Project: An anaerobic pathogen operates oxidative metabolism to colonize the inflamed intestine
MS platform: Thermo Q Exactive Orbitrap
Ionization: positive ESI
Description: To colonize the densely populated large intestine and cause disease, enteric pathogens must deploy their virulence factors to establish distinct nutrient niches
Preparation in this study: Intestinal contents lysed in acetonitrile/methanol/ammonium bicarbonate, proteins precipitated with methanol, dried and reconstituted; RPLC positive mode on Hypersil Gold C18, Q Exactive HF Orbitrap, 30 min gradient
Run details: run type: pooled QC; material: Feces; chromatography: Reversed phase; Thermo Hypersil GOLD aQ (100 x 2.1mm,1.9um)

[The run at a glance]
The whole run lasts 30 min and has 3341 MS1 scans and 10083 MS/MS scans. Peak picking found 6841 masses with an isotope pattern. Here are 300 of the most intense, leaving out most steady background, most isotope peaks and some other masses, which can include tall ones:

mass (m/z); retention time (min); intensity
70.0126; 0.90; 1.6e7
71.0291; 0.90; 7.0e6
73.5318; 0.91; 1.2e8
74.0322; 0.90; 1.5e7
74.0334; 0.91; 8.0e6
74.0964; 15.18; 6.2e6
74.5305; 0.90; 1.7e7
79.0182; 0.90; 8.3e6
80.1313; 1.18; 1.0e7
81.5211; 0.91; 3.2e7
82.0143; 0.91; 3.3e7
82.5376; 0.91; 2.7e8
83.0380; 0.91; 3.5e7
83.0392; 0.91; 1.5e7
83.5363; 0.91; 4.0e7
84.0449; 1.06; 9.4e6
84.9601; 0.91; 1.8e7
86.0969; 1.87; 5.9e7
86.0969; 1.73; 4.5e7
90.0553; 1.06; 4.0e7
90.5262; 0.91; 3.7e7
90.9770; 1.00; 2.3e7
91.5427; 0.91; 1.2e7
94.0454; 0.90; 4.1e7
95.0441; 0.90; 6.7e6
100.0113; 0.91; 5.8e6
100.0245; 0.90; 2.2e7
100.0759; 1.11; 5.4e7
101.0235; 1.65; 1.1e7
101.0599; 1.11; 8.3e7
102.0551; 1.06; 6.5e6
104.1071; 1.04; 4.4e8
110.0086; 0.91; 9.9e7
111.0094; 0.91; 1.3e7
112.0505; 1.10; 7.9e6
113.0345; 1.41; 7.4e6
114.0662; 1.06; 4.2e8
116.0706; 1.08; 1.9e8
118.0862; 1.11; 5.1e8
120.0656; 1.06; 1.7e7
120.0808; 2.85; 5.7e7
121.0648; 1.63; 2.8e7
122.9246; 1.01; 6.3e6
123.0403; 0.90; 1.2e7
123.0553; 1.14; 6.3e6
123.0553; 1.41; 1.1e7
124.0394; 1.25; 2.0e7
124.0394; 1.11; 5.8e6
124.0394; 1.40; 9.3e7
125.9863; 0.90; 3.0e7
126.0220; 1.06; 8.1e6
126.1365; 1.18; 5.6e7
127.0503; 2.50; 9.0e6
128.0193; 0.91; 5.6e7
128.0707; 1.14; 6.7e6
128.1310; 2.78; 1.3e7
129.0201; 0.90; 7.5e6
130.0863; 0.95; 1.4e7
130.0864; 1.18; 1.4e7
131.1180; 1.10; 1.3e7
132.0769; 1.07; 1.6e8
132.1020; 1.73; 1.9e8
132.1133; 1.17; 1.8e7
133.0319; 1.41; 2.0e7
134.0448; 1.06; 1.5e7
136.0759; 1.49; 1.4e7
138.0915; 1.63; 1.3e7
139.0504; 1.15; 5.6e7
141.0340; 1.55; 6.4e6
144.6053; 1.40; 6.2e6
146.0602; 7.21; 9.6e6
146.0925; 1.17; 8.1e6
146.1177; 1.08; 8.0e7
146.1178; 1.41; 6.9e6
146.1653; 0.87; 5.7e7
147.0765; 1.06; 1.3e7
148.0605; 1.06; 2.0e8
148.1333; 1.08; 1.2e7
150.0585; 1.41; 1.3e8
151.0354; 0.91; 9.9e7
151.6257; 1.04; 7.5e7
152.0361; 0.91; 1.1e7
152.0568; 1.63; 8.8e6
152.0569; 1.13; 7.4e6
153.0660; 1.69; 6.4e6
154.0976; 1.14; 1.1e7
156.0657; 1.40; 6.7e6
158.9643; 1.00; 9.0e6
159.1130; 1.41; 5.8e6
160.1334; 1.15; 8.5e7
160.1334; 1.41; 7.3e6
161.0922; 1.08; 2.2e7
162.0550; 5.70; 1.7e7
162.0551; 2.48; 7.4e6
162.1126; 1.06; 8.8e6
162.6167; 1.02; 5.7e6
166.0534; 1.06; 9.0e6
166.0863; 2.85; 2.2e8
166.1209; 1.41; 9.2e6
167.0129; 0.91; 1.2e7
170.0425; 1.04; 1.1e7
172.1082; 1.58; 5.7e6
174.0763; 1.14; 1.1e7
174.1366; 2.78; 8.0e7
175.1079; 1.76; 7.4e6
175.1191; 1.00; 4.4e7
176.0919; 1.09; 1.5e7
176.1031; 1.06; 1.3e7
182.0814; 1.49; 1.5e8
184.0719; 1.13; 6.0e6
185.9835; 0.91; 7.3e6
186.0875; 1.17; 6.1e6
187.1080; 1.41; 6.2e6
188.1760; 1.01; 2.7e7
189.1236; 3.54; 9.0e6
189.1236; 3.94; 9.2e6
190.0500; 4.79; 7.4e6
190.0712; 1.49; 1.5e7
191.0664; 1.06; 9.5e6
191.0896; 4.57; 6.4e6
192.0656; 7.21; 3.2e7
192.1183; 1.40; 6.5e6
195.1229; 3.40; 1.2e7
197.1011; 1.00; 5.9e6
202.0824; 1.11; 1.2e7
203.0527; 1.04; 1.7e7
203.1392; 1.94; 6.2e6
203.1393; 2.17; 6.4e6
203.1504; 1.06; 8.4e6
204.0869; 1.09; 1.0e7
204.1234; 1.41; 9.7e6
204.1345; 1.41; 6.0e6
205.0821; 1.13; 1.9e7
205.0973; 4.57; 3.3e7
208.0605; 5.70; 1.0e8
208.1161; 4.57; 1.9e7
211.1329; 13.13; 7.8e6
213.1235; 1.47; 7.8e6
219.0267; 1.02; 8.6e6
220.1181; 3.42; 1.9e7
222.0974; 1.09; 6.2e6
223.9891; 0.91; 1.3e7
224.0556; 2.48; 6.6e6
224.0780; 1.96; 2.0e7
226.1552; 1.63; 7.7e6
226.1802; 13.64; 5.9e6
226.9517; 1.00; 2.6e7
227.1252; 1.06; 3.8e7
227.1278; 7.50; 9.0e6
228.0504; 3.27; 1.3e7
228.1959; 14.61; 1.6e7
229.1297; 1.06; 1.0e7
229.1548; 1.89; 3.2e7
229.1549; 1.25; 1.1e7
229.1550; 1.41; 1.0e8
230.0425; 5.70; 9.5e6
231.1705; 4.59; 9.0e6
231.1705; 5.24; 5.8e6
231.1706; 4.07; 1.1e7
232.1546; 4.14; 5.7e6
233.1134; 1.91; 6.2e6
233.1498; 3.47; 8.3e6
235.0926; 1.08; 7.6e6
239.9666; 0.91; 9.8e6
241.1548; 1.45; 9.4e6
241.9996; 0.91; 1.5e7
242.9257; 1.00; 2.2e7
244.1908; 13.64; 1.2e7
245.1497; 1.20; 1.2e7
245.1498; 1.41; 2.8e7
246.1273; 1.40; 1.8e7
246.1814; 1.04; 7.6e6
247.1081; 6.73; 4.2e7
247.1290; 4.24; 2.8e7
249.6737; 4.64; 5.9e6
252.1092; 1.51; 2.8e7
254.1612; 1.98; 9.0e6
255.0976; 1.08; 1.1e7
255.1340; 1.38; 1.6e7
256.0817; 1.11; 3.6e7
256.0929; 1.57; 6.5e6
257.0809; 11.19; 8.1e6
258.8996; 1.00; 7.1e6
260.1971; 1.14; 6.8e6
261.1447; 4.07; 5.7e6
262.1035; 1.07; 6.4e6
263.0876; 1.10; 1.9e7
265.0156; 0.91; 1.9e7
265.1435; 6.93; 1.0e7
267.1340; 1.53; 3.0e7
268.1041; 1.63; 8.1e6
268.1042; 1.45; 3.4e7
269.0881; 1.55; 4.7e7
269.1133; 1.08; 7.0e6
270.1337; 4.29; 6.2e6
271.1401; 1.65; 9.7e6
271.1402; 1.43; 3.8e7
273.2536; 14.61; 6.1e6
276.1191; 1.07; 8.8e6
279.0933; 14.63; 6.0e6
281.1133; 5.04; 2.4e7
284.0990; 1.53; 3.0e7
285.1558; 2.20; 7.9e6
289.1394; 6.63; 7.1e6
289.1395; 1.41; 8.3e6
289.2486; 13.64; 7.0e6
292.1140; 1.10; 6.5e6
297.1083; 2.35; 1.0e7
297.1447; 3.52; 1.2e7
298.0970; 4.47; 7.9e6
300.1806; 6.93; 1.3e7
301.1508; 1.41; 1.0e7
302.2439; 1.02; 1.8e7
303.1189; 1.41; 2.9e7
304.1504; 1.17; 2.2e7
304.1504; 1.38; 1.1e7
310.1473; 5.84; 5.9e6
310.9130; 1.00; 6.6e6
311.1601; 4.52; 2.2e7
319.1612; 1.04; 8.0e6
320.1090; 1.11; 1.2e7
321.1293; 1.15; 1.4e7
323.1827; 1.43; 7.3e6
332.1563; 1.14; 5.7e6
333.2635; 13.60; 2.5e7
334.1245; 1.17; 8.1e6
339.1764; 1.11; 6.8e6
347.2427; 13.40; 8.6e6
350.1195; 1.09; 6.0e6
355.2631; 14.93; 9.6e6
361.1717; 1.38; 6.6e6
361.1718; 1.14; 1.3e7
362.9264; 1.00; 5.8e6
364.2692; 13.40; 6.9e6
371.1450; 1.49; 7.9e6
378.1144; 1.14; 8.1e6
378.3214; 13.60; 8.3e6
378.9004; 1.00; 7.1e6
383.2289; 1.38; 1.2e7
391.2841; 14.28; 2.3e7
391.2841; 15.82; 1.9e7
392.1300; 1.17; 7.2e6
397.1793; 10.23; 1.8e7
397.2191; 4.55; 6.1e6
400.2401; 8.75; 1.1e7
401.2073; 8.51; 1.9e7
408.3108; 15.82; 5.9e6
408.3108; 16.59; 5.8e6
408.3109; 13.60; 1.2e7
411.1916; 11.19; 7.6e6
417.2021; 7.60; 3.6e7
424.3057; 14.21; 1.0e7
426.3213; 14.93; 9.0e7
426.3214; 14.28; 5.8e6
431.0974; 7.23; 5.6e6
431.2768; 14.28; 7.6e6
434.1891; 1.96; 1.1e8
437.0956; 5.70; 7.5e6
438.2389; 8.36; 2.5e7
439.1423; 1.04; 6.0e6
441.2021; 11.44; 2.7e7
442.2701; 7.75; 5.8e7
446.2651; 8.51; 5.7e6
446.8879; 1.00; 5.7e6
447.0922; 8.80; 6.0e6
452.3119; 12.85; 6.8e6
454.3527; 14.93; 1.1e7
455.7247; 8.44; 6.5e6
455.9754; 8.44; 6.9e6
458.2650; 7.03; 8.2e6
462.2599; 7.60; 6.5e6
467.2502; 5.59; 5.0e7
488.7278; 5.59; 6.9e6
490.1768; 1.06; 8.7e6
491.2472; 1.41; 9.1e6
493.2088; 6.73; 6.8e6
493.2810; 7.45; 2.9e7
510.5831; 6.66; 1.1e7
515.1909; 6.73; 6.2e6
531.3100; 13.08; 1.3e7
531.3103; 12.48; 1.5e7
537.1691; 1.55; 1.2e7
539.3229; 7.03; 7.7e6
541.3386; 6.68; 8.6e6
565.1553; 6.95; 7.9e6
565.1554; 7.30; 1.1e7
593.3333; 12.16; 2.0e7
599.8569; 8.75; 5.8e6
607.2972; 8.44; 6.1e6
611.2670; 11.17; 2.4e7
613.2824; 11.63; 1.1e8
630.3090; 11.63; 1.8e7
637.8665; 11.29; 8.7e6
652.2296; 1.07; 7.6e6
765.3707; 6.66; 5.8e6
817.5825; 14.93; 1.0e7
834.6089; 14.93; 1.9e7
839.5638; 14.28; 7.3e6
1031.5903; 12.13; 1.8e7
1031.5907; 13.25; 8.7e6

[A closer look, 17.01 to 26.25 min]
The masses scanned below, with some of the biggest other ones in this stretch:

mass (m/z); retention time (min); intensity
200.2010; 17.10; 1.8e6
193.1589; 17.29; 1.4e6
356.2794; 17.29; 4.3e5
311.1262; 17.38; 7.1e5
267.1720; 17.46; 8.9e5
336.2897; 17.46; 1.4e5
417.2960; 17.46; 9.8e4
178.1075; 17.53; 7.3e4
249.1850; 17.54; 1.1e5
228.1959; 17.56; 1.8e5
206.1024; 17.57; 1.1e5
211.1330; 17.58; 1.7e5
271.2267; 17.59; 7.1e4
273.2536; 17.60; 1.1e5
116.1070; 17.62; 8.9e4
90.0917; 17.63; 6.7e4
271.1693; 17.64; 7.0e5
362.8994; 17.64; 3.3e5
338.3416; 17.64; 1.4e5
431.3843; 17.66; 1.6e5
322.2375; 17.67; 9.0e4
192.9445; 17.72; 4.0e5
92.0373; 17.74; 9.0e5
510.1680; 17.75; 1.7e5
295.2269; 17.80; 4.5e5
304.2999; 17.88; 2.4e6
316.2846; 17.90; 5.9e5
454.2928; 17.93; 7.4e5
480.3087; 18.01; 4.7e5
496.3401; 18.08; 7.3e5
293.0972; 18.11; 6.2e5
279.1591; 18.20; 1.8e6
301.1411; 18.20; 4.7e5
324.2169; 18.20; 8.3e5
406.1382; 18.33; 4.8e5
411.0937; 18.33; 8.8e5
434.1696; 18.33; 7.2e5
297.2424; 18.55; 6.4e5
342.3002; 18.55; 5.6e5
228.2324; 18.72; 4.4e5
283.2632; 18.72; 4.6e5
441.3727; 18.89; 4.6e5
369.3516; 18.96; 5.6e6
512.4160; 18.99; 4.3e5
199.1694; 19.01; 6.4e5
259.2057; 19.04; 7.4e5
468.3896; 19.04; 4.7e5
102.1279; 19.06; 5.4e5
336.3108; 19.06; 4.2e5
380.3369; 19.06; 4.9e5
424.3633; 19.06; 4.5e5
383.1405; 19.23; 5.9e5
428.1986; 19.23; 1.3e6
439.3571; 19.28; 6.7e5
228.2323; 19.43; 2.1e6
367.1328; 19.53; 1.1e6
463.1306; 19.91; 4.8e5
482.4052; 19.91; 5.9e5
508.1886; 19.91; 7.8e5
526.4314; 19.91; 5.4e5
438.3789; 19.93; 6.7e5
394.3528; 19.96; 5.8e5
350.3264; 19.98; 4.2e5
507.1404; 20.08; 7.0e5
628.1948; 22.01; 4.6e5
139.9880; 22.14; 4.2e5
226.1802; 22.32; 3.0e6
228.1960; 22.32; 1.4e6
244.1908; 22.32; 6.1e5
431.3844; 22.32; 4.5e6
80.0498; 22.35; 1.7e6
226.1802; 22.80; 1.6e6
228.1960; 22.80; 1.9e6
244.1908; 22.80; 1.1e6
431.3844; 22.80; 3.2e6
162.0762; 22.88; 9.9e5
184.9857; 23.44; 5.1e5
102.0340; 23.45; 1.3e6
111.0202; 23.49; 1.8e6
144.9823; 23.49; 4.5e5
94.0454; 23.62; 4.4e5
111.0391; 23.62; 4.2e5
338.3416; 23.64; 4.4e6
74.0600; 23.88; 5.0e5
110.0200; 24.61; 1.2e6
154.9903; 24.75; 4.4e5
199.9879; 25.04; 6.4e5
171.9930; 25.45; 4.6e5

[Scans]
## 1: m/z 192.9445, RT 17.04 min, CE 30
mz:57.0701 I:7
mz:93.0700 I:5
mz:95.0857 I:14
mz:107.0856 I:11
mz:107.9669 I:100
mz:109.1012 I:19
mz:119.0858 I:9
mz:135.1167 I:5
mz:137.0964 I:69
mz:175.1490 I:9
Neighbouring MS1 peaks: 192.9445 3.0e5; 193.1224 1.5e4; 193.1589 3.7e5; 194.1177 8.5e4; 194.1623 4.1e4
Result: No confident formula. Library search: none. The spectrum may be mixed.

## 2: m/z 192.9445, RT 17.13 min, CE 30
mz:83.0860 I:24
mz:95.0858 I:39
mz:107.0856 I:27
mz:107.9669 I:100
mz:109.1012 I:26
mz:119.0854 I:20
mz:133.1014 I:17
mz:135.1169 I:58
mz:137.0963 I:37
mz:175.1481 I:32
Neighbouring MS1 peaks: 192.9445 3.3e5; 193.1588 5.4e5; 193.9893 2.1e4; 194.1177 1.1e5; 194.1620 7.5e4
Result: No confident formula. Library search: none. The spectrum may be mixed.

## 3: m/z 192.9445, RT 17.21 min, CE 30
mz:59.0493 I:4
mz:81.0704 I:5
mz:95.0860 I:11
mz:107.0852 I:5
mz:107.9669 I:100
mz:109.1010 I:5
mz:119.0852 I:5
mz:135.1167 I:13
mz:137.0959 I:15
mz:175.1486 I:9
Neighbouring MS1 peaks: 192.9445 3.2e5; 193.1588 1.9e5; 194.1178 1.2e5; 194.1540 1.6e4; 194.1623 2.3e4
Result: No confident formula. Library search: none.

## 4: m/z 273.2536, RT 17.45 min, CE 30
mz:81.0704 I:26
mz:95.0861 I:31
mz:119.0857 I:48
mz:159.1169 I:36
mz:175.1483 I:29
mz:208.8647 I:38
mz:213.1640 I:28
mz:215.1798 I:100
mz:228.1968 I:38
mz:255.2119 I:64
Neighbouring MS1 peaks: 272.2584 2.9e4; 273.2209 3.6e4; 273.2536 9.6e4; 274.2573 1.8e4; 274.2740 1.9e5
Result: Neutral losses: C2H7N to 228.1968. No confident formula. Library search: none.

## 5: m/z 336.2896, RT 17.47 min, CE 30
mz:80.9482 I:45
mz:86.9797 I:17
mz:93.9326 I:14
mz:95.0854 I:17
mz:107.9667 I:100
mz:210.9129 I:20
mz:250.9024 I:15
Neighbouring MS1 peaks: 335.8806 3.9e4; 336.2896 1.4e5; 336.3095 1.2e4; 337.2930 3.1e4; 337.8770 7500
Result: Best ion formula, uncertain: C21H38NO2+. Some main peaks are unassigned, so the spectrum may be mixed.

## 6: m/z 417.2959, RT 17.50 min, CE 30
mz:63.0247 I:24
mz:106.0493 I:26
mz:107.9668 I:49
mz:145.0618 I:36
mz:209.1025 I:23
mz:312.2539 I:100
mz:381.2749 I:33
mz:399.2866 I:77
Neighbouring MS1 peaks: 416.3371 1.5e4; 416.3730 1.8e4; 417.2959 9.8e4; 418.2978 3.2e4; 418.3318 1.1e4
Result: Best ion formula, uncertain: C21H41N2O6+. Confidence 0.70.
Peak formulas, by exact mass: m/z 399.2866 C21H39N2O5+ loss of H2O | m/z 381.2749 C21H37N2O4+ loss of 2 H2O | m/z 312.2539 C18H34NO3+ | m/z 209.1025 C8H17O6+ | m/z 145.0618 C5H9N2O3+ | m/z 106.0493 C3H8NO3+

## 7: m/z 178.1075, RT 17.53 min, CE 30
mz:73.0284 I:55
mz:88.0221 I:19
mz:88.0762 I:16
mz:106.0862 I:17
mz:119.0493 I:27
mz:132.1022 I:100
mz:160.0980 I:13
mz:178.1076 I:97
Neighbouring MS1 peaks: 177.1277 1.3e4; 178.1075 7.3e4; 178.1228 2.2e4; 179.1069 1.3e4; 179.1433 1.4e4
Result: The ion is C7H16NO4+. Confidence 1.00. Likely class: Carboxylic acids and derivatives.
Peak formulas, by exact mass: m/z 178.1076 C7H16NO4+ (precursor) | m/z 132.1022 C6H14NO2+ loss of CH2O2 | m/z 106.0862 C4H12NO2+ loss of C3H4O2 | m/z 88.0762 C4H10NO+ loss of C3H6O3 | m/z 73.0284 C3H5O2+
Candidates for C7H15NO4 [M+H]+, with the chance of each: 2-[bis(2-hydroxyethyl)amino]ethyl formate, O=COCCN(CCO)CCO, p=21% | not listed, p=79%

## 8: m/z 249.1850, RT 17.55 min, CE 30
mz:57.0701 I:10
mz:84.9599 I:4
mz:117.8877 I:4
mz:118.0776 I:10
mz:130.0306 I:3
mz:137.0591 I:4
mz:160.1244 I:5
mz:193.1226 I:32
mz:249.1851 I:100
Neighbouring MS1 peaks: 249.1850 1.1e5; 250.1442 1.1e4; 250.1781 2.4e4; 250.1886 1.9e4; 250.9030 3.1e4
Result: Likely 3',5'-Bis(tert-butyl)-4'-hydroxyacetophenone, CC(=O)c1cc(C(C)(C)C)c(O)c(C(C)(C)C)c1 (C16H24O2, [M+H]+). Confidence 0.73.
Peak formulas, by exact mass: m/z 249.1851 C16H25O2+ (precursor) | m/z 193.1226 C12H17O2+ loss of C4H8 | m/z 160.1244 C12H16+• | m/z 137.0591 C8H9O2+ | m/z 118.0776 C9H10+• | m/z 57.0701 C4H9+
Candidates for C16H24O2 [M+H]+, with the chance of each: 3',5'-Bis(tert-butyl)-4'-hydroxyacetophenone, CC(=O)c1cc(C(C)(C)C)c(O)c(C(C)(C)C)c1, p=73% | 1-(3,5-ditert-butyl-2-hydroxyphenyl)ethanone, CC(=O)c1cc(C(C)(C)C)cc(C(C)(C)C)c1O, p=3% | 7-tert-butyl-2,2,8-trimethyl-3,4-dihydrochromen-6-ol, Cc1c2c(cc(O)c1C(C)(C)C)CCC(C)(C)O2, p=3% | not listed, p=21%

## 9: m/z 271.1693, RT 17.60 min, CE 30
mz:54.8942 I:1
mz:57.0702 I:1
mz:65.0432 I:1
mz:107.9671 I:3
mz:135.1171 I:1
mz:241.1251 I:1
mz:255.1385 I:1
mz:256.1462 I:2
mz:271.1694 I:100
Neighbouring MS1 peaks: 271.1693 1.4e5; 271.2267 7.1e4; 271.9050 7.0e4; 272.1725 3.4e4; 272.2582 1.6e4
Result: Low-mass fragments fit 135.1171 C10H15+, 57.0702 C4H9+. No confident formula. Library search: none.

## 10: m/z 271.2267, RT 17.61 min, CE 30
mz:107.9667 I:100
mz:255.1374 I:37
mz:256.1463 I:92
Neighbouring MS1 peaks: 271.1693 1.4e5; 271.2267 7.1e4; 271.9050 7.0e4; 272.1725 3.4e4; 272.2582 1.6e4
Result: Best ion formula, uncertain: C16H31O3+. This ion alone may not settle the call. The spectrum may be mixed.

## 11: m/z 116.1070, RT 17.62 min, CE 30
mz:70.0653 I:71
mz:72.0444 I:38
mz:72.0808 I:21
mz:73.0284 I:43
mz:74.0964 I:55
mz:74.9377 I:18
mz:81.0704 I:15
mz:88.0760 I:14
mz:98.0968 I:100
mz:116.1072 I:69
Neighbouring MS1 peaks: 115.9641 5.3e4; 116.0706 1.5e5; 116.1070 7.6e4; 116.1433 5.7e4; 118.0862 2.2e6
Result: The ion is C6H14NO+. Confidence 1.00.
Peak formulas, by exact mass: m/z 116.1072 C6H14NO+ (precursor) | m/z 98.0968 C6H12N+ loss of H2O | m/z 88.0760 C4H10NO+ loss of C2H4 | m/z 81.0704 C6H9+ loss of H2O + NH3 | m/z 74.0964 C4H12N+ loss of C2H2O | m/z 72.0808 C4H10N+ loss of C2H4O | m/z 72.0444 C3H6NO+ loss of C3H8 | m/z 70.0653 C4H8N+ loss of C2H6O

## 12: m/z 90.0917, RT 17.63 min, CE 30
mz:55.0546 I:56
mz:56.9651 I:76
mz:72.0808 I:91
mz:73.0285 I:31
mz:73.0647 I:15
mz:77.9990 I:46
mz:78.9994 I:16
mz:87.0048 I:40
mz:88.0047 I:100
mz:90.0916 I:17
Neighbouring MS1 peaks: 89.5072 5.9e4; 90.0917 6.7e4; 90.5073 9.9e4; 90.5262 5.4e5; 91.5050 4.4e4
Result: Likely formula C4H11NO ([M+H]+, ion C4H12NO+). Some main peaks are unassigned, so the spectrum may be mixed. The spectrum may be mixed.

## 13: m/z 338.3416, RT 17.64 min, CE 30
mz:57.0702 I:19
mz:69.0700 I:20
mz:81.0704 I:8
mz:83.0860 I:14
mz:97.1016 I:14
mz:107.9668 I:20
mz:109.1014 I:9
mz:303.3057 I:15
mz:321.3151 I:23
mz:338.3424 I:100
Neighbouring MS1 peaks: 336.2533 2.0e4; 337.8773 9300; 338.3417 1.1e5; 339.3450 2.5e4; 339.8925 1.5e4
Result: The ion is C22H44NO+. Confidence 1.00.
Peak formulas, by exact mass: m/z 338.3424 C22H44NO+ (precursor) | m/z 321.3151 C22H41O+ loss of NH3 | m/z 303.3057 C22H39+ loss of H2O + NH3 | m/z 109.1014 C8H13+ | m/z 97.1016 C7H13+ | m/z 83.0860 C6H11+ | m/z 81.0704 C6H9+ | m/z 69.0700 C5H9+ | m/z 57.0702 C4H9+

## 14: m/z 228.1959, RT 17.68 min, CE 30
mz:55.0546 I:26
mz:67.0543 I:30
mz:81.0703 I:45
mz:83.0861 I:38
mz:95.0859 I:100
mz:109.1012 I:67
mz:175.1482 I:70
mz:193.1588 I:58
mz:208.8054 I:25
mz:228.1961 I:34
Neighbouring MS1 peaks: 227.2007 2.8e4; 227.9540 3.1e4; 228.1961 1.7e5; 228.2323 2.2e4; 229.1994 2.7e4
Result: The ion is C13H26NO2+. Confidence 1.00. Likely class: Fatty Acyls.
Peak formulas, by exact mass: m/z 228.1961 C13H26NO2+ (precursor) | m/z 193.1588 C13H21O+ loss of H2O + NH3 | m/z 175.1482 C13H19+ loss of 2 H2O + NH3 | m/z 109.1012 C8H13+ | m/z 95.0859 C7H11+ | m/z 83.0861 C6H11+ | m/z 81.0703 C6H9+ | m/z 67.0543 C5H7+ | m/z 55.0546 C4H7+

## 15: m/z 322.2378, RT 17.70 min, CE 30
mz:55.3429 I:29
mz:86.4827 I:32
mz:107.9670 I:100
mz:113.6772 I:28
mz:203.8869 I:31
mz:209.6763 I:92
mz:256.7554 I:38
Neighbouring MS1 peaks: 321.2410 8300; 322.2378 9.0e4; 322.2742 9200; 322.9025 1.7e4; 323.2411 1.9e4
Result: Best ion formula, uncertain: C19H32NO3+. Some main peaks are unassigned, so the spectrum may be mixed.

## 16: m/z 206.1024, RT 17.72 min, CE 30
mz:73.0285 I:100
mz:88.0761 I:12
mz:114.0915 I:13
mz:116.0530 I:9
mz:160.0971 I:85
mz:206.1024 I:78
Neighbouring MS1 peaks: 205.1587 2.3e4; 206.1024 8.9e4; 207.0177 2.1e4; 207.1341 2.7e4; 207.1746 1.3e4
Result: Likely formula C8H15NO5 ([M+H]+, ion C8H16NO5+). Confidence 0.89. Likely class: Carboxylic acids and derivatives.
Peak formulas, by exact mass: m/z 206.1024 C8H16NO5+ (precursor) | m/z 160.0971 C7H14NO3+ loss of CH2O2 | m/z 114.0915 C6H12NO+ loss of C2H4O4 | m/z 88.0761 C4H10NO+ | m/z 73.0285 C3H5O2+
Candidates for C8H15NO5 [M+H]+, with the chance of each: O=COCCN(CCO)CCOC=O (in silico), p=12% | not listed, p=88%

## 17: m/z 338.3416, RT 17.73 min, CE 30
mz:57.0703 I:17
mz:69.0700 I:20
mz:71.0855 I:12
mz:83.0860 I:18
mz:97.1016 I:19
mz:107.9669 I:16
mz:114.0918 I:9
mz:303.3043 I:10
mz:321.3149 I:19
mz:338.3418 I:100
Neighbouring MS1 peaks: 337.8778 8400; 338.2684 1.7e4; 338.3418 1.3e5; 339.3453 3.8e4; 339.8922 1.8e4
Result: The ion is C22H44NO+. Confidence 1.00.
Peak formulas, by exact mass: m/z 338.3418 C22H44NO+ (precursor) | m/z 321.3149 C22H41O+ loss of NH3 | m/z 303.3043 C22H39+ loss of H2O + NH3 | m/z 114.0918 C6H12NO+ | m/z 97.1016 C7H13+ | m/z 83.0860 C6H11+ | m/z 71.0855 C5H11+ | m/z 69.0700 C5H9+ | m/z 57.0703 C4H9+

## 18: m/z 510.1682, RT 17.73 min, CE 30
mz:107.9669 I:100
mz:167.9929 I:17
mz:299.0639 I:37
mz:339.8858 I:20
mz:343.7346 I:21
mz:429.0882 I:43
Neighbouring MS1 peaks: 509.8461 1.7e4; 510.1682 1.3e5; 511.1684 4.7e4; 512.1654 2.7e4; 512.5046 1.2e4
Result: Likely siloxane background ion. Confidence 0.95.

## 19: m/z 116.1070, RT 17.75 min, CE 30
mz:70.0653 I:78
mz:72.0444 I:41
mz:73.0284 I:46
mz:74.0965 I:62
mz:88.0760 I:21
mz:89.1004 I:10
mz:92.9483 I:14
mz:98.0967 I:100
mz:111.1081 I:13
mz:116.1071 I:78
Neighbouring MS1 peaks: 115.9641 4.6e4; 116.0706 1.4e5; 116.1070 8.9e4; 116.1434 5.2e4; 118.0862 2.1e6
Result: The ion is C6H14NO+. Confidence 1.00.
Peak formulas, by exact mass: m/z 116.1071 C6H14NO+ (precursor) | m/z 98.0967 C6H12N+ loss of H2O | m/z 88.0760 C4H10NO+ loss of C2H4 | m/z 74.0965 C4H12N+ loss of C2H2O | m/z 72.0444 C3H6NO+ loss of C3H8 | m/z 70.0653 C4H8N+ loss of C2H6O

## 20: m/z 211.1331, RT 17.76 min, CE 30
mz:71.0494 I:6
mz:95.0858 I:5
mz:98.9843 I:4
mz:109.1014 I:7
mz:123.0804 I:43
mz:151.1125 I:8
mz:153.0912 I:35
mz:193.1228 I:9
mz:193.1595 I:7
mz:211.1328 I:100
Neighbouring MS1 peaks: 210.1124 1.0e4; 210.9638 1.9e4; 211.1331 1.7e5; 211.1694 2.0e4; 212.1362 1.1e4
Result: The ion is C12H19O3+. Confidence 1.00.
Peak formulas, by exact mass: m/z 211.1328 C12H19O3+ (precursor) | m/z 193.1228 C12H17O2+ loss of H2O | m/z 153.0912 C9H13O2+ loss of C3H6O | m/z 151.1125 C10H15O+ loss of C2H4O2 | m/z 123.0804 C8H11O+ loss of C4H8O2 | m/z 109.1014 C8H13+ | m/z 95.0858 C7H11+ | m/z 71.0494 C4H7O+

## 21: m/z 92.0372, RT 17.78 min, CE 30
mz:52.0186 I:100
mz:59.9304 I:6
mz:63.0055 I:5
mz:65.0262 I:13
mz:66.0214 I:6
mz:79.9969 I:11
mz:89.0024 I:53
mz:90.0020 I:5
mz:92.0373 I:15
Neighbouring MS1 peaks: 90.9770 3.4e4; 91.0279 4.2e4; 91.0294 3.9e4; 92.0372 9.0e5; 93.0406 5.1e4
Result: Neutral losses: HCN to 65.0262. Low-mass fragments fit 52.0186 C3H2N+. No confident formula. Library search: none.

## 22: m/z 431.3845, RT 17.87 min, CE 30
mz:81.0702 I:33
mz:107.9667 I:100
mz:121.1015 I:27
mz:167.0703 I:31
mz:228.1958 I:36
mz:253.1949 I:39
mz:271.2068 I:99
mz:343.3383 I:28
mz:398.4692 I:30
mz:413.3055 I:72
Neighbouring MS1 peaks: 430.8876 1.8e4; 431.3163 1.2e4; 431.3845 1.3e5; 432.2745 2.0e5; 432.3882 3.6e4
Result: Low-mass fragments fit 121.1015 C9H13+, 81.0702 C6H9+. No confident formula. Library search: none.

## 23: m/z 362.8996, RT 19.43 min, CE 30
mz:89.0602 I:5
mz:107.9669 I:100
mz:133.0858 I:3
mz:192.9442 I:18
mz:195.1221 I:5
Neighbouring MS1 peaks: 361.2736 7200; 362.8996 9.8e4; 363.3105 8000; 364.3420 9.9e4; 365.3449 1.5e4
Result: Probably not a sample metabolite as such: salt cluster ion, N4O12Na5+. Confidence 0.97.

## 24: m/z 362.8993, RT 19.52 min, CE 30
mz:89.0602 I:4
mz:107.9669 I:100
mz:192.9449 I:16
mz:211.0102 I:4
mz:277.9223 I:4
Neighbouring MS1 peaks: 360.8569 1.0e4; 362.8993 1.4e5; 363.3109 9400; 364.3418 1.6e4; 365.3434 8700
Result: Probably not a sample metabolite as such: salt cluster ion, N4O12Na5+. Confidence 0.97.

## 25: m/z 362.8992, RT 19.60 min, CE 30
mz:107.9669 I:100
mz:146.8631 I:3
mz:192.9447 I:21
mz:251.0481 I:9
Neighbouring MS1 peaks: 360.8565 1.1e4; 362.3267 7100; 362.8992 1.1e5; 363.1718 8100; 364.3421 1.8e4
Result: Probably not a sample metabolite as such: salt cluster ion, N4O12Na5+. Confidence 0.96.

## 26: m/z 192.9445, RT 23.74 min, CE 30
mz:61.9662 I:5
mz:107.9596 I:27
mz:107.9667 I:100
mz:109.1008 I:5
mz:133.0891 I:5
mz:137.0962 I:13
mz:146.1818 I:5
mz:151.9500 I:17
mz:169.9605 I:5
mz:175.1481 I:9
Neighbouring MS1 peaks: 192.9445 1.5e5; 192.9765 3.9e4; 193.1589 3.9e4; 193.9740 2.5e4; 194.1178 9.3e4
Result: No confident formula. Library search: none.

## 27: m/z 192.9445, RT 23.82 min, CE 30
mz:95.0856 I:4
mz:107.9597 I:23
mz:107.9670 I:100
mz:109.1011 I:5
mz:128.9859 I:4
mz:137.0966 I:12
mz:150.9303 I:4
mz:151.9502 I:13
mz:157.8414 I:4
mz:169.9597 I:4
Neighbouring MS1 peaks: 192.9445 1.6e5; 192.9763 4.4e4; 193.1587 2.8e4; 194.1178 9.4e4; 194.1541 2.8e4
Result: Likely inorganic or metal-containing ion. A better scan would help confirm this. Confidence 0.78.

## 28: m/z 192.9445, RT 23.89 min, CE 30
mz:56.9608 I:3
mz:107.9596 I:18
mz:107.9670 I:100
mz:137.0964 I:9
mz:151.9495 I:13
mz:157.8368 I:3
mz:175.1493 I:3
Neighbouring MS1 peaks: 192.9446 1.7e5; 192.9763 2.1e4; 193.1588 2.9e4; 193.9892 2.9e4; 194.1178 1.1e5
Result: Likely inorganic or metal-containing ion. A better scan would help confirm this. Confidence 0.78.

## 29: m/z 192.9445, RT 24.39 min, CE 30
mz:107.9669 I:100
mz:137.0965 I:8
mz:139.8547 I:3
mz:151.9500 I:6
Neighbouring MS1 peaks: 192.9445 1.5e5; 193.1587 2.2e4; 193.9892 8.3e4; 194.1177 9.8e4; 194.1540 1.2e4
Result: Likely inorganic or metal-containing ion. A better scan would help confirm this. Confidence 0.78.

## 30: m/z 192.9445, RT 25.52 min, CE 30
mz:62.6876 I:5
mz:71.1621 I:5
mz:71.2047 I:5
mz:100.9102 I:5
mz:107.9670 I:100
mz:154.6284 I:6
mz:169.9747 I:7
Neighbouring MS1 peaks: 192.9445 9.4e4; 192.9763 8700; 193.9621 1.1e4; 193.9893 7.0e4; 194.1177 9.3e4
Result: Likely inorganic or metal-containing ion. A better scan would help confirm this. Confidence 0.78.

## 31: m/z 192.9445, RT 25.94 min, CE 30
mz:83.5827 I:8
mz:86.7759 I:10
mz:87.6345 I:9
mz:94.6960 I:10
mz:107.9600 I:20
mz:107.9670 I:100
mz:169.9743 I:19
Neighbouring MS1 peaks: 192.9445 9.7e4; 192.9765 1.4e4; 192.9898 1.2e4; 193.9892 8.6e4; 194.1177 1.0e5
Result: Likely inorganic or metal-containing ion. Confidence 0.80.

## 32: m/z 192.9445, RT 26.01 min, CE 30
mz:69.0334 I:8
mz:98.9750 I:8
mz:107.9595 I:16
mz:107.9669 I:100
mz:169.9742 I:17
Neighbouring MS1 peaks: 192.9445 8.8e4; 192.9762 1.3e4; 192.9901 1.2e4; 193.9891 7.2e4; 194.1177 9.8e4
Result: Likely inorganic or metal-containing ion. Confidence 0.80.

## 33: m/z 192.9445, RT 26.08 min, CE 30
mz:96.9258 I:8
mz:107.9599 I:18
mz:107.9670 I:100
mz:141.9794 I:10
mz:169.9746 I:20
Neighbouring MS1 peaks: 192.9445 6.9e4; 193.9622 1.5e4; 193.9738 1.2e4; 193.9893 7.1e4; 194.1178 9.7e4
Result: Likely inorganic or metal-containing ion. Confidence 0.80.

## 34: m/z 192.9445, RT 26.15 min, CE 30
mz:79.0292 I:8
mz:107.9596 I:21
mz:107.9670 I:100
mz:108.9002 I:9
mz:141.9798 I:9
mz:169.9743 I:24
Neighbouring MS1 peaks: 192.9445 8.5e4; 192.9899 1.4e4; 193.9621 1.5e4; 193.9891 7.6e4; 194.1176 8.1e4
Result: Likely inorganic or metal-containing ion. Confidence 0.80.

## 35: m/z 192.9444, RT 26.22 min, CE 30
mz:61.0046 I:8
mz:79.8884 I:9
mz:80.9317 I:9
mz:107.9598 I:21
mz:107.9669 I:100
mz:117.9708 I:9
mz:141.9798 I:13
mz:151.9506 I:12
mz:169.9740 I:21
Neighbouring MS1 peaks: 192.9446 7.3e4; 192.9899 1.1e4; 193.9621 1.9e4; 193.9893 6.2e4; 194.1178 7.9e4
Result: Likely inorganic or metal-containing ion. Confidence 0.80.

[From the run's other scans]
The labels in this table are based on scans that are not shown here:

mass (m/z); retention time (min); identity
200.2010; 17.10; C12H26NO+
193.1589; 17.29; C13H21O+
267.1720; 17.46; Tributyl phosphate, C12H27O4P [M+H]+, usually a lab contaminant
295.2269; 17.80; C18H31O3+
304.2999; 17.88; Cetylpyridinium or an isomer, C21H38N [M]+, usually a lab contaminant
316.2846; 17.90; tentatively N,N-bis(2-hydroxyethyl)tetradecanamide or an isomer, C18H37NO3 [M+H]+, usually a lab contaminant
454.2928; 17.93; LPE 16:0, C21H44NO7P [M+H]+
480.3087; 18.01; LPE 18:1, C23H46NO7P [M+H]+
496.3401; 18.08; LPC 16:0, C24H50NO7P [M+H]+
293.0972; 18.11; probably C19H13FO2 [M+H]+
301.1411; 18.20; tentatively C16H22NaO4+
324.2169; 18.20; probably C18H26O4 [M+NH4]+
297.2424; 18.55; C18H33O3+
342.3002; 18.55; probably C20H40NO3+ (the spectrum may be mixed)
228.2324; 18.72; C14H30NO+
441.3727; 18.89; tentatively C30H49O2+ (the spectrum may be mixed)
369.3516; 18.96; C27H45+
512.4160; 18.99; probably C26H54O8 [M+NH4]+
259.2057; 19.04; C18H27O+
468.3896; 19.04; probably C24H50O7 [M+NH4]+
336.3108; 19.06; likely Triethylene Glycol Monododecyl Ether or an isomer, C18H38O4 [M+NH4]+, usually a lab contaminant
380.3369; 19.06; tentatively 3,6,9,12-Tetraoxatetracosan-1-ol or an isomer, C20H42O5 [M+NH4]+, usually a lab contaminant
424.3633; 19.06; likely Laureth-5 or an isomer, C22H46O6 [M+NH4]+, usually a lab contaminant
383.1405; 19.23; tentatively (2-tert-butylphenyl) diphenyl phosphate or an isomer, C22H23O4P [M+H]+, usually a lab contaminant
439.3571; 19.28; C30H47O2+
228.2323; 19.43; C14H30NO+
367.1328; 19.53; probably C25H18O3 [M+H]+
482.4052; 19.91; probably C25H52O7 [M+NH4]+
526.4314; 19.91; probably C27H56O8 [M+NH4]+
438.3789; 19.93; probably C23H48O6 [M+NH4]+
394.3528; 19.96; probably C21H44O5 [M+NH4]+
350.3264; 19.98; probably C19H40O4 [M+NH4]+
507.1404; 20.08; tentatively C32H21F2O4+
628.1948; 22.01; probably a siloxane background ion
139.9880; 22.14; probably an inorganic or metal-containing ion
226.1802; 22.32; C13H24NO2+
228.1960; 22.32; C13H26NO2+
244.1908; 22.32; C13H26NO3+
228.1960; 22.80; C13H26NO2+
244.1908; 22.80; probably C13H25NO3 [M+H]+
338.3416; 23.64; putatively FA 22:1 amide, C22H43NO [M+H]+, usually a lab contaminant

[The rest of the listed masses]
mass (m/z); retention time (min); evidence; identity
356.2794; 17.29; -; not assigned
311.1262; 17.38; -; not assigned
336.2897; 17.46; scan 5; tentatively C21H38NO2+ (the spectrum may be mixed)
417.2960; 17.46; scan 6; tentatively C21H41N2O6+
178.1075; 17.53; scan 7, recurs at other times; C7H16NO4+ (perhaps background, or a peak's tail)
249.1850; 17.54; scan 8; likely 3',5'-Bis(tert-butyl)-4'-hydroxyacetophenone, C16H24O2 [M+H]+, usually a lab contaminant
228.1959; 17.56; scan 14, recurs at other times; C13H26NO2+ (perhaps background, or a peak's tail)
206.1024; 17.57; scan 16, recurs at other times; probably C8H15NO5 [M+H]+ (perhaps background, or a peak's tail)
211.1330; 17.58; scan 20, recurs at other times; C12H19O3+ (perhaps background, or a peak's tail)
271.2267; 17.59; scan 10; tentatively C16H31O3+ (the spectrum may be mixed)
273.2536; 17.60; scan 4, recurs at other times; not assigned (perhaps background, or a peak's tail)
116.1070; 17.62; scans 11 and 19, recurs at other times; C6H14NO+ (perhaps background, or a peak's tail)
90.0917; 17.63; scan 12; probably C4H11NO [M+H]+ (the spectrum may be mixed)
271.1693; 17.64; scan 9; not assigned
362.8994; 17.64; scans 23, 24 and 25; probably a salt cluster ion
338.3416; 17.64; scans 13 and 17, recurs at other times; C22H44NO+ (perhaps background, or a peak's tail)
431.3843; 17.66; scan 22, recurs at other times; not assigned (perhaps background, or a peak's tail)
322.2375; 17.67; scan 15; tentatively C19H32NO3+ (the spectrum may be mixed)
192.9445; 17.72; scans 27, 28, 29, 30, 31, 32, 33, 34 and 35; probably an inorganic or metal-containing ion
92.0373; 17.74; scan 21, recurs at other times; not assigned (perhaps background, or a peak's tail)
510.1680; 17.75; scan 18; probably a siloxane background ion
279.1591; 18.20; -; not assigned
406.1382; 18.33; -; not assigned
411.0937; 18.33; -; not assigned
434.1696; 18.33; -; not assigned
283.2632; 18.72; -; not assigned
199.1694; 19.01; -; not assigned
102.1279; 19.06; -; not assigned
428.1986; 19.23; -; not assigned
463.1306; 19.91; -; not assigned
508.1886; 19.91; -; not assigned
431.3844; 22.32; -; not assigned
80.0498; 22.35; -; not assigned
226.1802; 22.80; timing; probably [M+H-H2O]+ of the molecule that gives 244.1908 (C13H25NO3)
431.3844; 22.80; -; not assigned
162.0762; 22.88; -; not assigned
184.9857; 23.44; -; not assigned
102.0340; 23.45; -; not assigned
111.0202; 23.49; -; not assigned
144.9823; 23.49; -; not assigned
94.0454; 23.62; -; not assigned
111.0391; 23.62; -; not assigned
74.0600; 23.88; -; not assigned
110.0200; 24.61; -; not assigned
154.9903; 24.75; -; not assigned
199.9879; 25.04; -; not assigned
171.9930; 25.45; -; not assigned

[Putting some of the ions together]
- At 22.80 min, 2 masses probably come from one molecule, C13H25NO3: 244.1908 [M+H]+ and 226.1802 [M+H-H2O]+.